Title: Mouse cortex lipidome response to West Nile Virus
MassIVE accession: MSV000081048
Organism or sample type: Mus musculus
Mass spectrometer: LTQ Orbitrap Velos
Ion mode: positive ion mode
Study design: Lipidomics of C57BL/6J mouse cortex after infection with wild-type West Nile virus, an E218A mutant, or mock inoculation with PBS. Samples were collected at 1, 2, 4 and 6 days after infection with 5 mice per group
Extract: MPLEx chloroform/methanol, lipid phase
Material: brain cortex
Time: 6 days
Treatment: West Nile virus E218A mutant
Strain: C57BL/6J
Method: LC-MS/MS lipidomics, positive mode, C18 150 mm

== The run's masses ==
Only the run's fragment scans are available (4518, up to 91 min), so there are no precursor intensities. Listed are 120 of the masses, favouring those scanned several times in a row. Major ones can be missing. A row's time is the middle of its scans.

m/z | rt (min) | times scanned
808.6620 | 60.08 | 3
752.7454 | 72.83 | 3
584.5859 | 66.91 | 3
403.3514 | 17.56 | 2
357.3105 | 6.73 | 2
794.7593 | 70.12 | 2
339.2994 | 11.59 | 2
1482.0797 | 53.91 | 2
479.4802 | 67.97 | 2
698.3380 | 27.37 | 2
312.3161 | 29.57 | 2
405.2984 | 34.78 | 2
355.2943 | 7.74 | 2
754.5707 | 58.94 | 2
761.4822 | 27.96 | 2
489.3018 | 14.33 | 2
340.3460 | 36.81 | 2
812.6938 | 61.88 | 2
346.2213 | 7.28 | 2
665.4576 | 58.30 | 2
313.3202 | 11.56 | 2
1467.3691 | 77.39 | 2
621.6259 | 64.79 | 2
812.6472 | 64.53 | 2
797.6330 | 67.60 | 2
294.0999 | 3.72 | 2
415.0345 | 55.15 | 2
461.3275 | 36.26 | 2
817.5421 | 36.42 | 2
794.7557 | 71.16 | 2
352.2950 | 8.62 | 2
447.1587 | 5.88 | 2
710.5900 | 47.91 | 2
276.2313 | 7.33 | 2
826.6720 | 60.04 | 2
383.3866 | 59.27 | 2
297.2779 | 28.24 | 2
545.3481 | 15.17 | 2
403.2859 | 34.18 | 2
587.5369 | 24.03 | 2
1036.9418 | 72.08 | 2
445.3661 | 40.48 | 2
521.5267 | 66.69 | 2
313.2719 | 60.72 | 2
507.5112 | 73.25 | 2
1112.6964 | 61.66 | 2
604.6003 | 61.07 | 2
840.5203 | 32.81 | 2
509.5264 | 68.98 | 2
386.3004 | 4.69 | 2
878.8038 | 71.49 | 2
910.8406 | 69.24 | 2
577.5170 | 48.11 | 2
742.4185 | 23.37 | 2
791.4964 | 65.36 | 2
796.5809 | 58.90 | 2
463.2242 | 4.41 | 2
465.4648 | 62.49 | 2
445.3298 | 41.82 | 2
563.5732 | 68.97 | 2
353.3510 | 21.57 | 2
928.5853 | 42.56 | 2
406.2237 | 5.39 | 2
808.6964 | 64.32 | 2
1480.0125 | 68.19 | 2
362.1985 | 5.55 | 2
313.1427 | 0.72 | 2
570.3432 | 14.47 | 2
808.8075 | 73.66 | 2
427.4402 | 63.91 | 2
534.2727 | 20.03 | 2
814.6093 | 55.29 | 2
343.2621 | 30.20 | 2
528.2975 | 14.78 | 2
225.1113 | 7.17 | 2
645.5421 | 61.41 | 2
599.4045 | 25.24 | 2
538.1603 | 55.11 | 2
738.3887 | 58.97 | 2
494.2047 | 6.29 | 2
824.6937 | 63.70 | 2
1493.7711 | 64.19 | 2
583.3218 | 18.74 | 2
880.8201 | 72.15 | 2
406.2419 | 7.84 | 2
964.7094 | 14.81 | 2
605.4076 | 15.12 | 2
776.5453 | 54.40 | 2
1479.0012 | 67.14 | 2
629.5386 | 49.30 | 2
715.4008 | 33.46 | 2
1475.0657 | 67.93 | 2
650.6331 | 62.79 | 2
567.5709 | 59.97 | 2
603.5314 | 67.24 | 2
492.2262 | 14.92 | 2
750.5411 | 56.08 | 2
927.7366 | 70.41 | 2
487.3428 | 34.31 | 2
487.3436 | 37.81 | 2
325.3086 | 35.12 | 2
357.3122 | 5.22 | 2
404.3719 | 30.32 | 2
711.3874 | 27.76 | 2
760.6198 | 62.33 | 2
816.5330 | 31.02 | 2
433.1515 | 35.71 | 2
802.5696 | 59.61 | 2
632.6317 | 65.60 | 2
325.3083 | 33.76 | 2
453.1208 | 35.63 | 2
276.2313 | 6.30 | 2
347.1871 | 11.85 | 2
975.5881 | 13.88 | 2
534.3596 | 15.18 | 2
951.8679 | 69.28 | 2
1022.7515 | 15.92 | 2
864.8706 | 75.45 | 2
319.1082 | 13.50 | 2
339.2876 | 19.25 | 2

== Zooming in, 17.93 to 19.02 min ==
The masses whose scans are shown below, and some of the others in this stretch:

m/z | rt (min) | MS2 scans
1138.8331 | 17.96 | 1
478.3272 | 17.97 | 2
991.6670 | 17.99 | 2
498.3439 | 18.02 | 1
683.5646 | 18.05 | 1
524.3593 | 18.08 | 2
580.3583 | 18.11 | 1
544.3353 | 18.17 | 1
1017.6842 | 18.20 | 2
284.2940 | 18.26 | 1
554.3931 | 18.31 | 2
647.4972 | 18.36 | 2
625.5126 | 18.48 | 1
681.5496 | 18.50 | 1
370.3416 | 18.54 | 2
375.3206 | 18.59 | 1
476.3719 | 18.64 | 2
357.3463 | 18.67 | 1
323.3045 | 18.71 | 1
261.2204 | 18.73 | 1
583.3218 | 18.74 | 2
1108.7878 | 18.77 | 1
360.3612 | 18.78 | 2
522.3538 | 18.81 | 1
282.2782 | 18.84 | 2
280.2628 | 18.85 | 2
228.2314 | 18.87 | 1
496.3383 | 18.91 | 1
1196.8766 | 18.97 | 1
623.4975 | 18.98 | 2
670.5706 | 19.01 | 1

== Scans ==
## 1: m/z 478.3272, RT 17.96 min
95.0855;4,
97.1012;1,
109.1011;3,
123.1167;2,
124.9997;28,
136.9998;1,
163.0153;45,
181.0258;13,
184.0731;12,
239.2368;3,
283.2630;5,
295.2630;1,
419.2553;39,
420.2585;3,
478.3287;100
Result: Probably LPC O-16:2, C24H48NO6P, as [M+H]+. Estimated probability 0.72.
Peaks: 478.3287 C24H49NO6P+ precursor; 419.2553 C21H40O6P+ (C3H9N lost); 283.2630 C18H35O2+; 239.2368 C16H31O+; 184.0731 C5H15NO4P+; 181.0258 C5H10O5P+; 163.0153 C5H8O4P+; 124.9997 C2H6O4P+; 109.1011 C8H13+; 95.0855 C7H11+

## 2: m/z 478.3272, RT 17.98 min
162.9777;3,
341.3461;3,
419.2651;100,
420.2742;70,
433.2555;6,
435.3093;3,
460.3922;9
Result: The ion is C24H49NO6P+. This scan alone may not settle the call.

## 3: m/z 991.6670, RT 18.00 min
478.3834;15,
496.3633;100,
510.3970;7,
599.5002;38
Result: The ion is C48H101N2O14P2+. This scan alone may not settle the call. Estimated probability 0.97.
Peaks: 496.3633 C28H50NO6+

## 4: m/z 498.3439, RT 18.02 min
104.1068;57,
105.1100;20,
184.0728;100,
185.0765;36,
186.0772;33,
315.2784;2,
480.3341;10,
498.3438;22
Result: Tentative composition C24H51NO7P+. The selected precursor is its M+2 isotope peak. Estimated probability 0.52.

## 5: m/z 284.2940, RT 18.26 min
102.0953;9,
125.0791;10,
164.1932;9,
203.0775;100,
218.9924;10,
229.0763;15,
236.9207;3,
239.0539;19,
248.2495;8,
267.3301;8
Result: Tentative composition C18H38NO+. Much of the strong signal is not assigned to this ion.

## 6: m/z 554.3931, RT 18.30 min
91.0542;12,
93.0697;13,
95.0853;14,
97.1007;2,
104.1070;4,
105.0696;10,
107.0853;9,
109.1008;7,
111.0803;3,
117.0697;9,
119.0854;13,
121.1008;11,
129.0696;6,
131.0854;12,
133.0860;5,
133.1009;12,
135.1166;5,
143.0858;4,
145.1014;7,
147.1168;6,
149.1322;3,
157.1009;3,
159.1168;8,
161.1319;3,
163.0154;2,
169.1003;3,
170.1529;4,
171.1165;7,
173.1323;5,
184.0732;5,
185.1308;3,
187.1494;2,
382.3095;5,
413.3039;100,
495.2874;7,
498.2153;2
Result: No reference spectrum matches. Formula candidates: C33H52N3O4+ 0.38. Small ions: 171.1165 C13H15+, 159.1168 C12H15+, 147.1168 C11H15+, 145.1014 C11H13+, 135.1166 C10H15+, 133.1009 C10H13+, 131.0854 C10H11+, 129.0696 C10H9+, 121.1008 C9H13+, 119.0854 C9H11+, 117.0697 C9H9+, 109.1008 C8H13+, 107.0853 C8H11+, 105.0696 C8H9+, 95.0853 C7H11+, 93.0697 C7H9+, 91.0542 C7H7+.

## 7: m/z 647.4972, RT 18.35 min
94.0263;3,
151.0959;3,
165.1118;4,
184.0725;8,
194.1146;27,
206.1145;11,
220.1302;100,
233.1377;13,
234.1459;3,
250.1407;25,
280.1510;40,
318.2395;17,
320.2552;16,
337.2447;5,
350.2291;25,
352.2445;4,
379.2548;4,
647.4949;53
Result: Ion C36H68N2NaO6+, likely [M+Na]+ of C36H68N2O6; structure open. Estimated probability 0.77.
Peaks: 647.4949 C36H68N2NaO6+ precursor; 352.2445 C18H35NNaO4+; 350.2291 C18H33NNaO4+; 337.2447 C17H34N2NaO3+; 320.2552 C18H35NNaO2+; 318.2395 C18H33NNaO2+; 280.1510 C13H23NNaO4+; 250.1407 C12H21NNaO3+; 233.1377 C11H21O5+; 220.1302 C11H19NNaO2+; 206.1145 C10H17NNaO2+; 194.1146 C9H17NNaO2+; 165.1118 C7H17O4+

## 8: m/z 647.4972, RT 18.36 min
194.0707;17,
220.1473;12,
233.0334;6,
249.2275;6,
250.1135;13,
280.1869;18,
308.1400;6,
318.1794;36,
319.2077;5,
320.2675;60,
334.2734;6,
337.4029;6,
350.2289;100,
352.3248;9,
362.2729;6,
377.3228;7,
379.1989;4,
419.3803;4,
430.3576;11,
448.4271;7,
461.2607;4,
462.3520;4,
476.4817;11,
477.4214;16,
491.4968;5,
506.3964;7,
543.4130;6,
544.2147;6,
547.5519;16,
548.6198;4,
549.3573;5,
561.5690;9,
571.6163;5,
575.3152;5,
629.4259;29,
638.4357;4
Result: Ion C36H68N2NaO6+, likely [M+Na]+ of C36H68N2O6; structure open. This scan alone may not settle the call. Estimated probability 0.71.
Peaks: 477.4214 C33H53N2+; 476.4817 C32H62NO+; 350.2289 C18H33NNaO4+; 334.2734 C21H36NO2+; 280.1869 C14H27NNaO3+

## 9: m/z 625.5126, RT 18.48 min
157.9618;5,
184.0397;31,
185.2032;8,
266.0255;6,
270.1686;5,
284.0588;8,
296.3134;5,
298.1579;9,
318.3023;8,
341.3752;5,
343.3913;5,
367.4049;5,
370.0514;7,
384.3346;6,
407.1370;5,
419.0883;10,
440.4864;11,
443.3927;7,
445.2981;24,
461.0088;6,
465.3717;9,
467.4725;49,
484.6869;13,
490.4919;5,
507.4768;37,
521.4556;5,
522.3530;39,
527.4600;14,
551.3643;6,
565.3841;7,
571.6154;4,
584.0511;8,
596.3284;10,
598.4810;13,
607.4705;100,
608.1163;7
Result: Tentative composition C36H69N2O6+. Another ion of the same compound would help confirm this.

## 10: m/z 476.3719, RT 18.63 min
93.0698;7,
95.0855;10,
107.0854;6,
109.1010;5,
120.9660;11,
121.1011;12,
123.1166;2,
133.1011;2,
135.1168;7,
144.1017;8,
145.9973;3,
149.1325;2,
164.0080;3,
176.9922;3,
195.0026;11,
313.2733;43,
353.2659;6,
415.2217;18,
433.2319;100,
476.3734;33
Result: Tentative composition C29H50NO4+. Much of the strong signal is not assigned to this ion.

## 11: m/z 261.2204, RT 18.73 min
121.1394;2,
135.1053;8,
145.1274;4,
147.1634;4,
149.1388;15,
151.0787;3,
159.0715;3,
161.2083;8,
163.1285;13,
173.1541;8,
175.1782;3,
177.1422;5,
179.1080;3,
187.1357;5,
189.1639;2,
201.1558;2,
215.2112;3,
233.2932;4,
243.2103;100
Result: Tentative composition C18H29O+. Estimated probability 0.74.
Peaks: 243.2103 C18H27+ (H2O lost)

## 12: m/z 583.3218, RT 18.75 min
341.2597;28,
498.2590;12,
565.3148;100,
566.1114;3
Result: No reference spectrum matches. Formula candidates: C27H52O11P+ 0.58. If right, neutral C27H51O11P, [M+H]+.

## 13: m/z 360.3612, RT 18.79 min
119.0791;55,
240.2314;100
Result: The ion is C25H46N+. This scan alone may not settle the call.

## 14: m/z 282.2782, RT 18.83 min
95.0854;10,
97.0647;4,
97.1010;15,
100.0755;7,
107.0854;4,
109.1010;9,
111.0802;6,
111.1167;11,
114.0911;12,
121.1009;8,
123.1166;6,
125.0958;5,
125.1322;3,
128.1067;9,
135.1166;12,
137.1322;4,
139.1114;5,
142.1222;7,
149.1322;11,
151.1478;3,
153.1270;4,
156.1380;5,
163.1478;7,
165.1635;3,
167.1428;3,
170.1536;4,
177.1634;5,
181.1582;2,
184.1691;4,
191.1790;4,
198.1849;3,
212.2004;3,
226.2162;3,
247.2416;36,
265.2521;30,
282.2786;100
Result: A weak lead: FA 18:1 amide, C18H35NO, [M+H]+. Estimated probability 0.53.
Peaks: 282.2786 C18H36NO+ precursor; 265.2521 C18H33O+ (NH3 lost); 247.2416 C18H31+ (H2O + NH3 lost); 226.2162 C14H28NO+ (C4H8 lost); 212.2004 C13H26NO+ (C5H10 lost); 198.1849 C12H24NO+ (C6H12 lost); 184.1691 C11H22NO+ (C7H14 lost); 181.1582 C12H21O+; 170.1536 C10H20NO+; 167.1428 C11H19O+; 165.1635 C12H21+; 156.1380 C9H18NO+; 153.1270 C10H17O+; 151.1478 C11H19+; 149.1322 C11H17+; 142.1222 C8H16NO+; 139.1114 C9H15O+; 137.1322 C10H17+; 135.1166 C10H15+; 128.1067 C7H14NO+; 125.1322 C9H17+; 125.0958 C8H13O+; 123.1166 C9H15+; 121.1009 C9H13+; 114.0911 C6H12NO+; 111.1167 C8H15+; 111.0802 C7H11O+; 109.1010 C8H13+; 107.0854 C8H11+; 100.0755 C5H10NO+; 97.1010 C7H13+; 97.0647 C6H9O+; 95.0854 C7H11+

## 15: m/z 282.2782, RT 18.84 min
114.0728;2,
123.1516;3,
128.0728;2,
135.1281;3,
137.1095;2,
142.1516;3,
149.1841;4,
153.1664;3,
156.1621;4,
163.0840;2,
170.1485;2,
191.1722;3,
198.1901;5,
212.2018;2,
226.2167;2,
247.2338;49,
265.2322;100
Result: The ion is C18H36NO+. This scan alone may not settle the call. Much of the strong signal is not assigned to this ion.

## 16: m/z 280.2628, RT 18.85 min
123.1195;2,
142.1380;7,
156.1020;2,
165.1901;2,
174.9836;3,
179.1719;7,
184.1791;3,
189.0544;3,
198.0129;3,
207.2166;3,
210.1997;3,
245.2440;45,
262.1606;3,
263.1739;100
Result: The ion is C18H34NO+. This scan alone may not settle the call. Much of the strong signal is not assigned to this ion.

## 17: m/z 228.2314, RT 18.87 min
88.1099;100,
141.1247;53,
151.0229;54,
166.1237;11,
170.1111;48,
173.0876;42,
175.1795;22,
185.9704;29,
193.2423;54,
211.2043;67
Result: Tentative composition C14H30NO+.

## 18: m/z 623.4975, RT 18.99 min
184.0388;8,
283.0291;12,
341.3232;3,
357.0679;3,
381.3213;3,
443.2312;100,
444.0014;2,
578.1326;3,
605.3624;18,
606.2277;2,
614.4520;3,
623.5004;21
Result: Tentative composition C36H67N2O6+. Another ion of the same compound would help confirm this. Much of the strong signal is not assigned to this ion.

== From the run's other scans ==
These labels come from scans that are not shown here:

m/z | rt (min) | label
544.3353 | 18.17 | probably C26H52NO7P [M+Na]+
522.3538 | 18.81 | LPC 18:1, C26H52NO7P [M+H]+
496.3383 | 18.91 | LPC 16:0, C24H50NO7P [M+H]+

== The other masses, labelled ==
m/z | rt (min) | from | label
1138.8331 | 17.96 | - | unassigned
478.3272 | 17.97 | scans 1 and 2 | likely LPC O-16:2, C24H48NO6P [M+H]+
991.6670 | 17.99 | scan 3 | probably C48H101N2O14P2+
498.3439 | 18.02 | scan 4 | perhaps an isotope peak of C24H51NO7P+
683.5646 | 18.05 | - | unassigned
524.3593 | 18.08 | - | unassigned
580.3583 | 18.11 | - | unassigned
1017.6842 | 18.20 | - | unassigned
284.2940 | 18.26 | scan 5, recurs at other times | tentatively C18H38NO+ (the spectrum may be mixed) (perhaps background, or a peak's tail)
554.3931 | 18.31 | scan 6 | unassigned
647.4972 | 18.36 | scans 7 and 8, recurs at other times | probably C36H68N2O6 [M+Na]+ (perhaps background, or a peak's tail)
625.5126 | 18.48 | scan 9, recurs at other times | tentatively C36H69N2O6+ (perhaps background, or a peak's tail)
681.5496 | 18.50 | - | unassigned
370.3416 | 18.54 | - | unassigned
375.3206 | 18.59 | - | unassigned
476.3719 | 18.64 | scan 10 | tentatively C29H50NO4+ (the spectrum may be mixed)
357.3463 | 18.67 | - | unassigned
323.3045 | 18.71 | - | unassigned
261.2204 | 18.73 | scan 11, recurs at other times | tentatively C18H29O+ (perhaps background, or a peak's tail)
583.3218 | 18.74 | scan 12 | unassigned
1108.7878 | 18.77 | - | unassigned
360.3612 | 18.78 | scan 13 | probably C25H46N+
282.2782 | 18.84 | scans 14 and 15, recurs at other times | tentatively FA 18:1 amide, C18H35NO [M+H]+, usually a lab contaminant (perhaps background, or a peak's tail)
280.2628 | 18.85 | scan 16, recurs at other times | probably C18H34NO+ (the spectrum may be mixed) (perhaps background, or a peak's tail)
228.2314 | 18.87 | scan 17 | tentatively C14H30NO+
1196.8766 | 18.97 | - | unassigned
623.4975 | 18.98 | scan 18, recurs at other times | tentatively C36H67N2O6+ (the spectrum may be mixed) (perhaps background, or a peak's tail)
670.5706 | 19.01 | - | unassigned